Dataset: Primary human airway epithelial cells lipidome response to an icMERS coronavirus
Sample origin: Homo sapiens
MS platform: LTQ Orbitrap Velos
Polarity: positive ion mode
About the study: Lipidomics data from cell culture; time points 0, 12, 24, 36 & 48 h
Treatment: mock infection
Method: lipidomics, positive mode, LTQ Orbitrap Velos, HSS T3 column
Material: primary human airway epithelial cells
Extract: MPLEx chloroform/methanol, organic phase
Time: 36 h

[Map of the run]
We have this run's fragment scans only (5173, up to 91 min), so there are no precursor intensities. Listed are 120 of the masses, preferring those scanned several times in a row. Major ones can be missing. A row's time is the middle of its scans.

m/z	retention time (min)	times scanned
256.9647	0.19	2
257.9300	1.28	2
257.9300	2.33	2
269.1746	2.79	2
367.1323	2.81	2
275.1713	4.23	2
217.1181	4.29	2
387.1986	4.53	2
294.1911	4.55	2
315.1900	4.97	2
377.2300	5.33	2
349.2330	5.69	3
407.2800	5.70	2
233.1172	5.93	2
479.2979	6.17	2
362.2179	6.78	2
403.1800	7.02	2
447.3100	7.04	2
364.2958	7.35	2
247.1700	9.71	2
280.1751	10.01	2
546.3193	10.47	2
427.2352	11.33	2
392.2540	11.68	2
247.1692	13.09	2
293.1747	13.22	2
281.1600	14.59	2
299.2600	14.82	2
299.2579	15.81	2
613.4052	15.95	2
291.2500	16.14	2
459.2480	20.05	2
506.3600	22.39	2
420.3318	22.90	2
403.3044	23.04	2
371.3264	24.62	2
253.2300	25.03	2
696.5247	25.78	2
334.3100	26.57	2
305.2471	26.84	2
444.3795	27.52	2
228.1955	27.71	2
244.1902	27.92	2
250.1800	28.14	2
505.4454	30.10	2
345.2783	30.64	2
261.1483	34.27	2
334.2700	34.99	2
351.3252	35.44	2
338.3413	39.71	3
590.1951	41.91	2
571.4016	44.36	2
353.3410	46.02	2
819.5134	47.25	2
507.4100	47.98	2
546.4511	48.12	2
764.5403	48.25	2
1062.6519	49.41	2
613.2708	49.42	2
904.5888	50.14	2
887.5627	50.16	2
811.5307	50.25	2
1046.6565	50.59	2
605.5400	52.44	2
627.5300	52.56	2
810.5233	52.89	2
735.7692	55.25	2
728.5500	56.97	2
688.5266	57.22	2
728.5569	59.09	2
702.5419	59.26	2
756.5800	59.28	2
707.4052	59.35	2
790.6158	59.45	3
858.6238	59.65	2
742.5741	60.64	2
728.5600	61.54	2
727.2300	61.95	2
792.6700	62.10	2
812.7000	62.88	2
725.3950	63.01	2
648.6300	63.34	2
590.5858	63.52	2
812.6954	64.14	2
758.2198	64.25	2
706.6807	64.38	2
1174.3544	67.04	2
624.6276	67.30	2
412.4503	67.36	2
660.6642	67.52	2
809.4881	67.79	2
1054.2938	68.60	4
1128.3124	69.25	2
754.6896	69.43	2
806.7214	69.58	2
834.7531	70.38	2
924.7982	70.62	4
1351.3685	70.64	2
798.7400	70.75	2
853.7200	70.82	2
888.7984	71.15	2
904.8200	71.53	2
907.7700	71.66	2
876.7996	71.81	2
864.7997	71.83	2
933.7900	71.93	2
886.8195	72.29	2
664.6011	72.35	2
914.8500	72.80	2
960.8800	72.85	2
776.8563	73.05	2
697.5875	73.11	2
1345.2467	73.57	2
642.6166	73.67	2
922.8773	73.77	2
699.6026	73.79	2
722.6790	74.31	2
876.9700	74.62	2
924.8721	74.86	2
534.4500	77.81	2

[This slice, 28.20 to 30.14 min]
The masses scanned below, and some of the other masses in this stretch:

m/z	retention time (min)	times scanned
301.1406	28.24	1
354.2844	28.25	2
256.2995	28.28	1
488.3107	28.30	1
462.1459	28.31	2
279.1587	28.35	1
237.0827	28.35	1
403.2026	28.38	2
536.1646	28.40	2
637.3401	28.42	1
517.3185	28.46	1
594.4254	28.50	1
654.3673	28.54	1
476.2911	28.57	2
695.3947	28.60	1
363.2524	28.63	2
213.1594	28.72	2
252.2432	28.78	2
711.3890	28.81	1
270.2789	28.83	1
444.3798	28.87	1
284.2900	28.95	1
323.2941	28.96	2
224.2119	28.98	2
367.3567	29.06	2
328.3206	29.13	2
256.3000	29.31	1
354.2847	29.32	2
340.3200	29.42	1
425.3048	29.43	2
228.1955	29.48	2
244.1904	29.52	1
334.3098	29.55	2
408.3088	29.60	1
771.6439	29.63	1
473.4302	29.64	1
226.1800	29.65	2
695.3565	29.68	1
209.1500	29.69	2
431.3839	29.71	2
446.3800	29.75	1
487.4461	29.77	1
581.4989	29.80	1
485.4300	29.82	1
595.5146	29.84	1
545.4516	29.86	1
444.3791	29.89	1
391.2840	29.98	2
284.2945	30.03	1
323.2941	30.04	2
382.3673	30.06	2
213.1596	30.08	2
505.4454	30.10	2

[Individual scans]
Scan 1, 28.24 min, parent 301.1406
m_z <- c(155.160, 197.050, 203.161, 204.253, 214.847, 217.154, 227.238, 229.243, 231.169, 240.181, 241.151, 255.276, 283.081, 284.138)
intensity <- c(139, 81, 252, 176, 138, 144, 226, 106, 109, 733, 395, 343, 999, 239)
Ion formula C16H22NaO4+; adduct and structure open. Another ion of the same compound would help confirm this. Much of the strong signal is not assigned to this ion.

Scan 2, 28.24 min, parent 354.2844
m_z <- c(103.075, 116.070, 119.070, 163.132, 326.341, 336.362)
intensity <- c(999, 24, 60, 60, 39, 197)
Tentative composition C17H40NO6+.
Annotated peaks: 103.075: C5H11O2+ | 119.070: C5H11O3+ | 163.132: C8H19O3+
Ranked candidates for C17H36O6 [M+NH4]+: CCCCOCCOCCOCOCCOCCOCCCC (30%) | something else (70%)

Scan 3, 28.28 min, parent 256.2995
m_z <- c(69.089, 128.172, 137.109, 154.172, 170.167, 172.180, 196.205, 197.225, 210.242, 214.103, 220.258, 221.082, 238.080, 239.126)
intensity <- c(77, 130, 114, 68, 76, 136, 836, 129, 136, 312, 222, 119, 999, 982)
Tentative composition C17H38N+. Much of the strong signal is not assigned to this ion.

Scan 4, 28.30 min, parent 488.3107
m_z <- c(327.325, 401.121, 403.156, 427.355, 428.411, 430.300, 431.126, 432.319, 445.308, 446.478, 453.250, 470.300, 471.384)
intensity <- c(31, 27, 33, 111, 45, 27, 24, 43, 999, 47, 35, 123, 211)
Precursor loses H2O to 470.300. Tentative formulas, best first: C25H47NO6P+, score 0.23. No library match.

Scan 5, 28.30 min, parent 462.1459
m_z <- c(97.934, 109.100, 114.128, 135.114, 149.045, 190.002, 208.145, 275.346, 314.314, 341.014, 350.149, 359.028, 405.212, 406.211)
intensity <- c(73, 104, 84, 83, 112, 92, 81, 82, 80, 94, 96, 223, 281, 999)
Small ions: 114.128 C7H16N+. No confident formula. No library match.

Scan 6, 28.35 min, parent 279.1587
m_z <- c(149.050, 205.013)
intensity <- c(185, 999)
Ion formula C16H23O4+; adduct and structure open. This scan alone may not settle the call. Much of the strong signal is not assigned to this ion.

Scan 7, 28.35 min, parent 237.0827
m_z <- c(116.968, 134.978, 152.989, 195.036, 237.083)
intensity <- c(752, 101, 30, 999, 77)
Likely inorganic or metal-containing ion.

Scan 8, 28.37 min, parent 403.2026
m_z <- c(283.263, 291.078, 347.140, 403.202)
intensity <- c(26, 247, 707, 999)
Tentative composition C23H32O4P+.
Annotated peaks: 291.078: C15H16O4P+ | 347.140: C19H24O4P+ (loss of C4H8) | 403.202: precursor
Ranked candidates for C23H31O4P [M+H]+: Cc1cc2c(c(C(C)(C)C)c1)OP(=O)(O)Oc1c(cc(C)cc1C(C)(C)C)C2 (16%) | something else (84%)

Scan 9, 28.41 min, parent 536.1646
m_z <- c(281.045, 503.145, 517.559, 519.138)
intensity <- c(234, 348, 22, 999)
Likely siloxane background ion. This scan alone may not settle the call.

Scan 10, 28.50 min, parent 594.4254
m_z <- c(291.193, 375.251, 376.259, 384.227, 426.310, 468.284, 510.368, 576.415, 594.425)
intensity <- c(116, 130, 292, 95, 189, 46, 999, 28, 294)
Tentative formulas, best first: C36H56N3O4+, score 0.38. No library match.

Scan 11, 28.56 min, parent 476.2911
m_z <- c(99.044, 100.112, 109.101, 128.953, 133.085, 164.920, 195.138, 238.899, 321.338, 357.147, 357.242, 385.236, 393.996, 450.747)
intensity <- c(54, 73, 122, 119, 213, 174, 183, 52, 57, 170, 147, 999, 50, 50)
Small ions: 109.101 C8H13+, 100.112 C6H14N+, 99.044 C5H7O2+. Tentative formulas, best first: C27H43NO4P+, score 0.15. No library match.

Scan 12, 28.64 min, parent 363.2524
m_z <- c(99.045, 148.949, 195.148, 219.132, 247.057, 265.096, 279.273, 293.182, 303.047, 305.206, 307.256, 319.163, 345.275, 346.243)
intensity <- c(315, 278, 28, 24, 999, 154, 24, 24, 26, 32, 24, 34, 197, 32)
Ion formula C22H35O4+; adduct and structure open. This scan alone may not settle the call. Much of the strong signal is not assigned to this ion.

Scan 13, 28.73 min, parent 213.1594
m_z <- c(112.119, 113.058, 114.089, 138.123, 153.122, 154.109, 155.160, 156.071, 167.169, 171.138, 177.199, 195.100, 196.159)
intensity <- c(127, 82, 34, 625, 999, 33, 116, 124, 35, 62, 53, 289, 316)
Ion formula C11H21N2O2+; adduct and structure open. This scan alone may not settle the call. Much of the strong signal is not assigned to this ion.

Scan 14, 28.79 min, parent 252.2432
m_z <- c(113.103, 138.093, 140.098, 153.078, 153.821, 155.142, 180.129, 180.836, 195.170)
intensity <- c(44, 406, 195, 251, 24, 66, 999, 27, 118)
Ion formula C15H30N3+; adduct and structure open. This scan alone may not settle the call. Much of the strong signal is not assigned to this ion.

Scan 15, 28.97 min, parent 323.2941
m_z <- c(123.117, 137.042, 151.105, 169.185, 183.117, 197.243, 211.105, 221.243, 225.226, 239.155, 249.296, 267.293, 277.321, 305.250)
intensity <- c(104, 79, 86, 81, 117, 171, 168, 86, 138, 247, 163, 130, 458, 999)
Ion formula C21H39O2+; adduct and structure open. This scan alone may not settle the call. Much of the strong signal is not assigned to this ion.

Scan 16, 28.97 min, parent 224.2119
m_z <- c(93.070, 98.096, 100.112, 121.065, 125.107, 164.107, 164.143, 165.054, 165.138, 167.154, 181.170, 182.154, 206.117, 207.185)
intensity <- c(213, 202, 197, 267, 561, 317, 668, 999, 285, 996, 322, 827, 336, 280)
Tentative composition C13H26N3+. The call may need more than this one scan.
Annotated peaks: 93.070: C7H9+ | 98.096: C6H12N+ | 100.112: C6H14N+ | 125.107: C7H13N2+ (loss of C6H13N) | 164.143: C11H18N+ (loss of C2H8N2) | 165.138: C10H17N2+ (loss of C3H9N) | 167.154: C10H19N2+ (loss of C3H7N) | 181.170: C11H21N2+ (loss of C2H5N) | 207.185: C13H23N2+ (loss of NH3)

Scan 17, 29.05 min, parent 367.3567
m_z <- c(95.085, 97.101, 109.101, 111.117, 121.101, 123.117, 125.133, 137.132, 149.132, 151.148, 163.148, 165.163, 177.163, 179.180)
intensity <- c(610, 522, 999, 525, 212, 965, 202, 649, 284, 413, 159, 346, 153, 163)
C24H47O2+; most likely C24H46O2 as [M+H]+. No structure assigned.
Annotated peaks: 95.085: C7H11+ | 97.101: C7H13+ | 109.101: C8H13+ | 111.117: C8H15+ | 121.101: C9H13+ | 123.117: C9H15+ | 125.133: C9H17+ | 137.132: C10H17+ | 149.132: C11H17+ | 151.148: C11H19+ | 163.148: C12H19+ | 165.163: C12H21+ | 177.163: C13H21+ | 179.180: C13H23+

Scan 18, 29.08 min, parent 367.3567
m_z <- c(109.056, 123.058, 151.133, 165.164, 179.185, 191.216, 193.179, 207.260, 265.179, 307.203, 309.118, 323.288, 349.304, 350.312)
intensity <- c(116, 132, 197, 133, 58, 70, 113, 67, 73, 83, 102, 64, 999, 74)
Tentative composition C24H47O2+. Much of the strong signal is not assigned to this ion.

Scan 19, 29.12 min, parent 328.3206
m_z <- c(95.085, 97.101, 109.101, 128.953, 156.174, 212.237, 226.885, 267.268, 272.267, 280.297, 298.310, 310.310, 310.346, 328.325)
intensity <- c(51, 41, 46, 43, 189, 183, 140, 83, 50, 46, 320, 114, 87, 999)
Precursor loses H2O to 310.310, CH2O to 298.310. Tentative formulas, best first: C20H42NO2+, score 0.94. The first would be C20H41NO2 as [M+H]+. If C20H42NO2+: assigned product ions: 310.310 C20H40NO+, 298.310 C19H40NO+, 267.268 C18H35O+, 212.237 C14H30N+, 156.174 C10H22N+, 109.101 C8H13+, 97.101 C7H13+, 95.085 C7H11+. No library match.

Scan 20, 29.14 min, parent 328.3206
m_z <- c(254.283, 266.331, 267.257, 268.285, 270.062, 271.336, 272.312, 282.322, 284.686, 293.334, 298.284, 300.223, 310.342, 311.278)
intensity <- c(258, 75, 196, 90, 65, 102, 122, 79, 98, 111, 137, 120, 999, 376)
Tentative composition C20H42NO2+. Much of the strong signal is not assigned to this ion.

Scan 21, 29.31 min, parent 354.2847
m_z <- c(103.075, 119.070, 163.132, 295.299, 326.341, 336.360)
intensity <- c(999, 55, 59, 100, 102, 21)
Tentative composition C17H40NO6+. Likely class: Organooxygen compounds.
Annotated peaks: 103.075: C5H11O2+ | 119.070: C5H11O3+ | 163.132: C8H19O3+
Ranked candidates for C17H36O6 [M+NH4]+: CCCCOCCOCCOCOCCOCCOCCCC (30%) | something else (70%)

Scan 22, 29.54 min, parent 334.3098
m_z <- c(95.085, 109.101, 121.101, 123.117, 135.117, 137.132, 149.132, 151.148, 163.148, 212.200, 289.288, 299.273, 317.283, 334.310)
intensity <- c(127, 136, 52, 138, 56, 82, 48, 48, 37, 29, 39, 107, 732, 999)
Ion formula C22H40NO+; adduct and structure open.
Annotated peaks: 95.085: C7H11+ | 109.101: C8H13+ | 121.101: C9H13+ | 123.117: C9H15+ | 135.117: C10H15+ | 137.132: C10H17+ | 149.132: C11H17+ | 151.148: C11H19+ | 163.148: C12H19+ | 212.200: C13H26NO+ | 289.288: C21H37+ (loss of CH3NO) | 299.273: C22H35+ (loss of H2O + NH3) | 317.283: C22H37O+ (loss of NH3) | 334.310: precursor

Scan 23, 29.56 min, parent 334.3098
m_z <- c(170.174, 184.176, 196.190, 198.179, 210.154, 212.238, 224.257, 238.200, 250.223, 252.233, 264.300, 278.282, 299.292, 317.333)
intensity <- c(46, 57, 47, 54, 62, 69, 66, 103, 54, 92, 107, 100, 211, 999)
Tentative composition C22H40NO+. Much of the strong signal is not assigned to this ion.

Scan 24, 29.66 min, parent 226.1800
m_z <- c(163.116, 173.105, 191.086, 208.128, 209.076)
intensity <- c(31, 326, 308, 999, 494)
Ion formula C13H24NO2+; adduct and structure open. This scan alone may not settle the call. Much of the strong signal is not assigned to this ion.

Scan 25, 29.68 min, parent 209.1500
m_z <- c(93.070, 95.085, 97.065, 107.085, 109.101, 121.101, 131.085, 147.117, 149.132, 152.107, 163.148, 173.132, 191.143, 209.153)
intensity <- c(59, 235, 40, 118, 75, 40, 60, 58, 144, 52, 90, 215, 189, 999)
Small ions: 152.107 C9H14NO+. No confident formula. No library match.

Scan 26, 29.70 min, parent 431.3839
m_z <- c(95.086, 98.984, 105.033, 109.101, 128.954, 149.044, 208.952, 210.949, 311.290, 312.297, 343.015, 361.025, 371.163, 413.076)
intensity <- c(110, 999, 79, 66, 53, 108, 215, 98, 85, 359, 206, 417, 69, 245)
Small ions: 109.101 C8H13+, 95.086 C7H11+. No confident formula. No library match.

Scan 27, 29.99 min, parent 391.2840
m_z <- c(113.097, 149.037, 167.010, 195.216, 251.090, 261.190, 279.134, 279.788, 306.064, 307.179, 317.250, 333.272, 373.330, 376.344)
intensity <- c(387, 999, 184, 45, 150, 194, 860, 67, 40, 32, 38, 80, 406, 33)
Tentative composition C24H39O4+. Much of the strong signal is not assigned to this ion.

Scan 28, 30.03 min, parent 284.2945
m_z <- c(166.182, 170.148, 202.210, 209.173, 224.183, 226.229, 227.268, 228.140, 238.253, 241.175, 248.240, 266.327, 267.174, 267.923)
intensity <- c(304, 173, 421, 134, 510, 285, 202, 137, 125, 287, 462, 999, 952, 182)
Tentative composition C18H38NO+.

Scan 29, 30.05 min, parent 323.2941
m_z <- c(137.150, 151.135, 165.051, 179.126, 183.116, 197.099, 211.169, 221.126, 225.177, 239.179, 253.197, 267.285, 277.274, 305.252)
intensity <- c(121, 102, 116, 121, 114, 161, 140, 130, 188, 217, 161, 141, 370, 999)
Ion formula C21H39O2+; adduct and structure open. This scan alone may not settle the call. Much of the strong signal is not assigned to this ion.

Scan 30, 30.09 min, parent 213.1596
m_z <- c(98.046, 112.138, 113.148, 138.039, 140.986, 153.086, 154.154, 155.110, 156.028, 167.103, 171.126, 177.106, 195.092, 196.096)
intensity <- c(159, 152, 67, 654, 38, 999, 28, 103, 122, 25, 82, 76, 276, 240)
Ion formula C11H21N2O2+; adduct and structure open. This scan alone may not settle the call. Much of the strong signal is not assigned to this ion.

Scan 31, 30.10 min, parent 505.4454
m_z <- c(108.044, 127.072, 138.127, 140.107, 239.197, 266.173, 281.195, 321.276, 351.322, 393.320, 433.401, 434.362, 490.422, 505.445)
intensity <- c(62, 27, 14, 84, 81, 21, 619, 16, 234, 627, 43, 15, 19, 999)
Small ions: 140.107 C8H14NO+, 108.044 C6H6NO+. No confident formula. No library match.

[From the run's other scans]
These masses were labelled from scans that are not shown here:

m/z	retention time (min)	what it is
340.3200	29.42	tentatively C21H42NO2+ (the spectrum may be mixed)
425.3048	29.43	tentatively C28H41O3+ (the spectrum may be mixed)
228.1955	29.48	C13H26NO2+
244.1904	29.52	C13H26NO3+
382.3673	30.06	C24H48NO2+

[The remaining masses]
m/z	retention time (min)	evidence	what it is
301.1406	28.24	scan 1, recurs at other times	probably C16H22NaO4+ (the spectrum may be mixed) (perhaps background, or a peak's tail)
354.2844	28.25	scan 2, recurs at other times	tentatively C17H40NO6+ (perhaps background, or a peak's tail)
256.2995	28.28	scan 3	tentatively C17H38N+ (the spectrum may be mixed)
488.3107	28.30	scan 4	unassigned
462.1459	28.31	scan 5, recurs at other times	unassigned (perhaps background, or a peak's tail)
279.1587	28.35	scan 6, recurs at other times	probably C16H23O4+ (the spectrum may be mixed) (perhaps background, or a peak's tail)
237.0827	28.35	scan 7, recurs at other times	probably an inorganic or metal-containing ion (perhaps background, or a peak's tail)
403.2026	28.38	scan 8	tentatively C23H32O4P+
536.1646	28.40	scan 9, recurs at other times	probably a siloxane background ion (perhaps background, or a peak's tail)
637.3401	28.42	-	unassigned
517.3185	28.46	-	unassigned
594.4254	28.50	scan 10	unassigned
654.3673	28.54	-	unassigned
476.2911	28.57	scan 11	unassigned
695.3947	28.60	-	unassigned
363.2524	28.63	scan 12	probably C22H35O4+ (the spectrum may be mixed)
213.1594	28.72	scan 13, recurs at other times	probably C11H21N2O2+ (the spectrum may be mixed) (perhaps background, or a peak's tail)
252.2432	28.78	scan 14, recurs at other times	probably C15H30N3+ (the spectrum may be mixed) (perhaps background, or a peak's tail)
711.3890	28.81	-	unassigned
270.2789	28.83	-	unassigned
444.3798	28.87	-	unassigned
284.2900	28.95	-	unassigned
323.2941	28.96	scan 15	probably C21H39O2+ (the spectrum may be mixed)
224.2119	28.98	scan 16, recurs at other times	tentatively C13H26N3+ (perhaps background, or a peak's tail)
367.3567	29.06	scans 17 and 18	probably C24H46O2 [M+H]+
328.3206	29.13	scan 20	tentatively C20H42NO2+ (the spectrum may be mixed)
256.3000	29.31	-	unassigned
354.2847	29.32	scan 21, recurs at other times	tentatively C17H40NO6+ (perhaps background, or a peak's tail)
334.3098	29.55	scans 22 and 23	C22H40NO+
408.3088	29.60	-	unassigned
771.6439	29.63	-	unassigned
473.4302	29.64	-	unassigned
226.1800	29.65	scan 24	probably C13H24NO2+ (the spectrum may be mixed)
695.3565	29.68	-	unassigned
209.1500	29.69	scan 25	unassigned
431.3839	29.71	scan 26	unassigned
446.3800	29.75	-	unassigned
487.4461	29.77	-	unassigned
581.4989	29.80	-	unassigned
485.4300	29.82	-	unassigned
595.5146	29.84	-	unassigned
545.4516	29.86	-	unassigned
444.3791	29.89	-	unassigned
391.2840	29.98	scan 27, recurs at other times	tentatively C24H39O4+ (the spectrum may be mixed) (perhaps background, or a peak's tail)
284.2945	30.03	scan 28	tentatively C18H38NO+
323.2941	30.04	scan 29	probably C21H39O2+ (the spectrum may be mixed)
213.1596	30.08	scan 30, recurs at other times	probably C11H21N2O2+ (the spectrum may be mixed) (perhaps background, or a peak's tail)
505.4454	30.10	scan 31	unassigned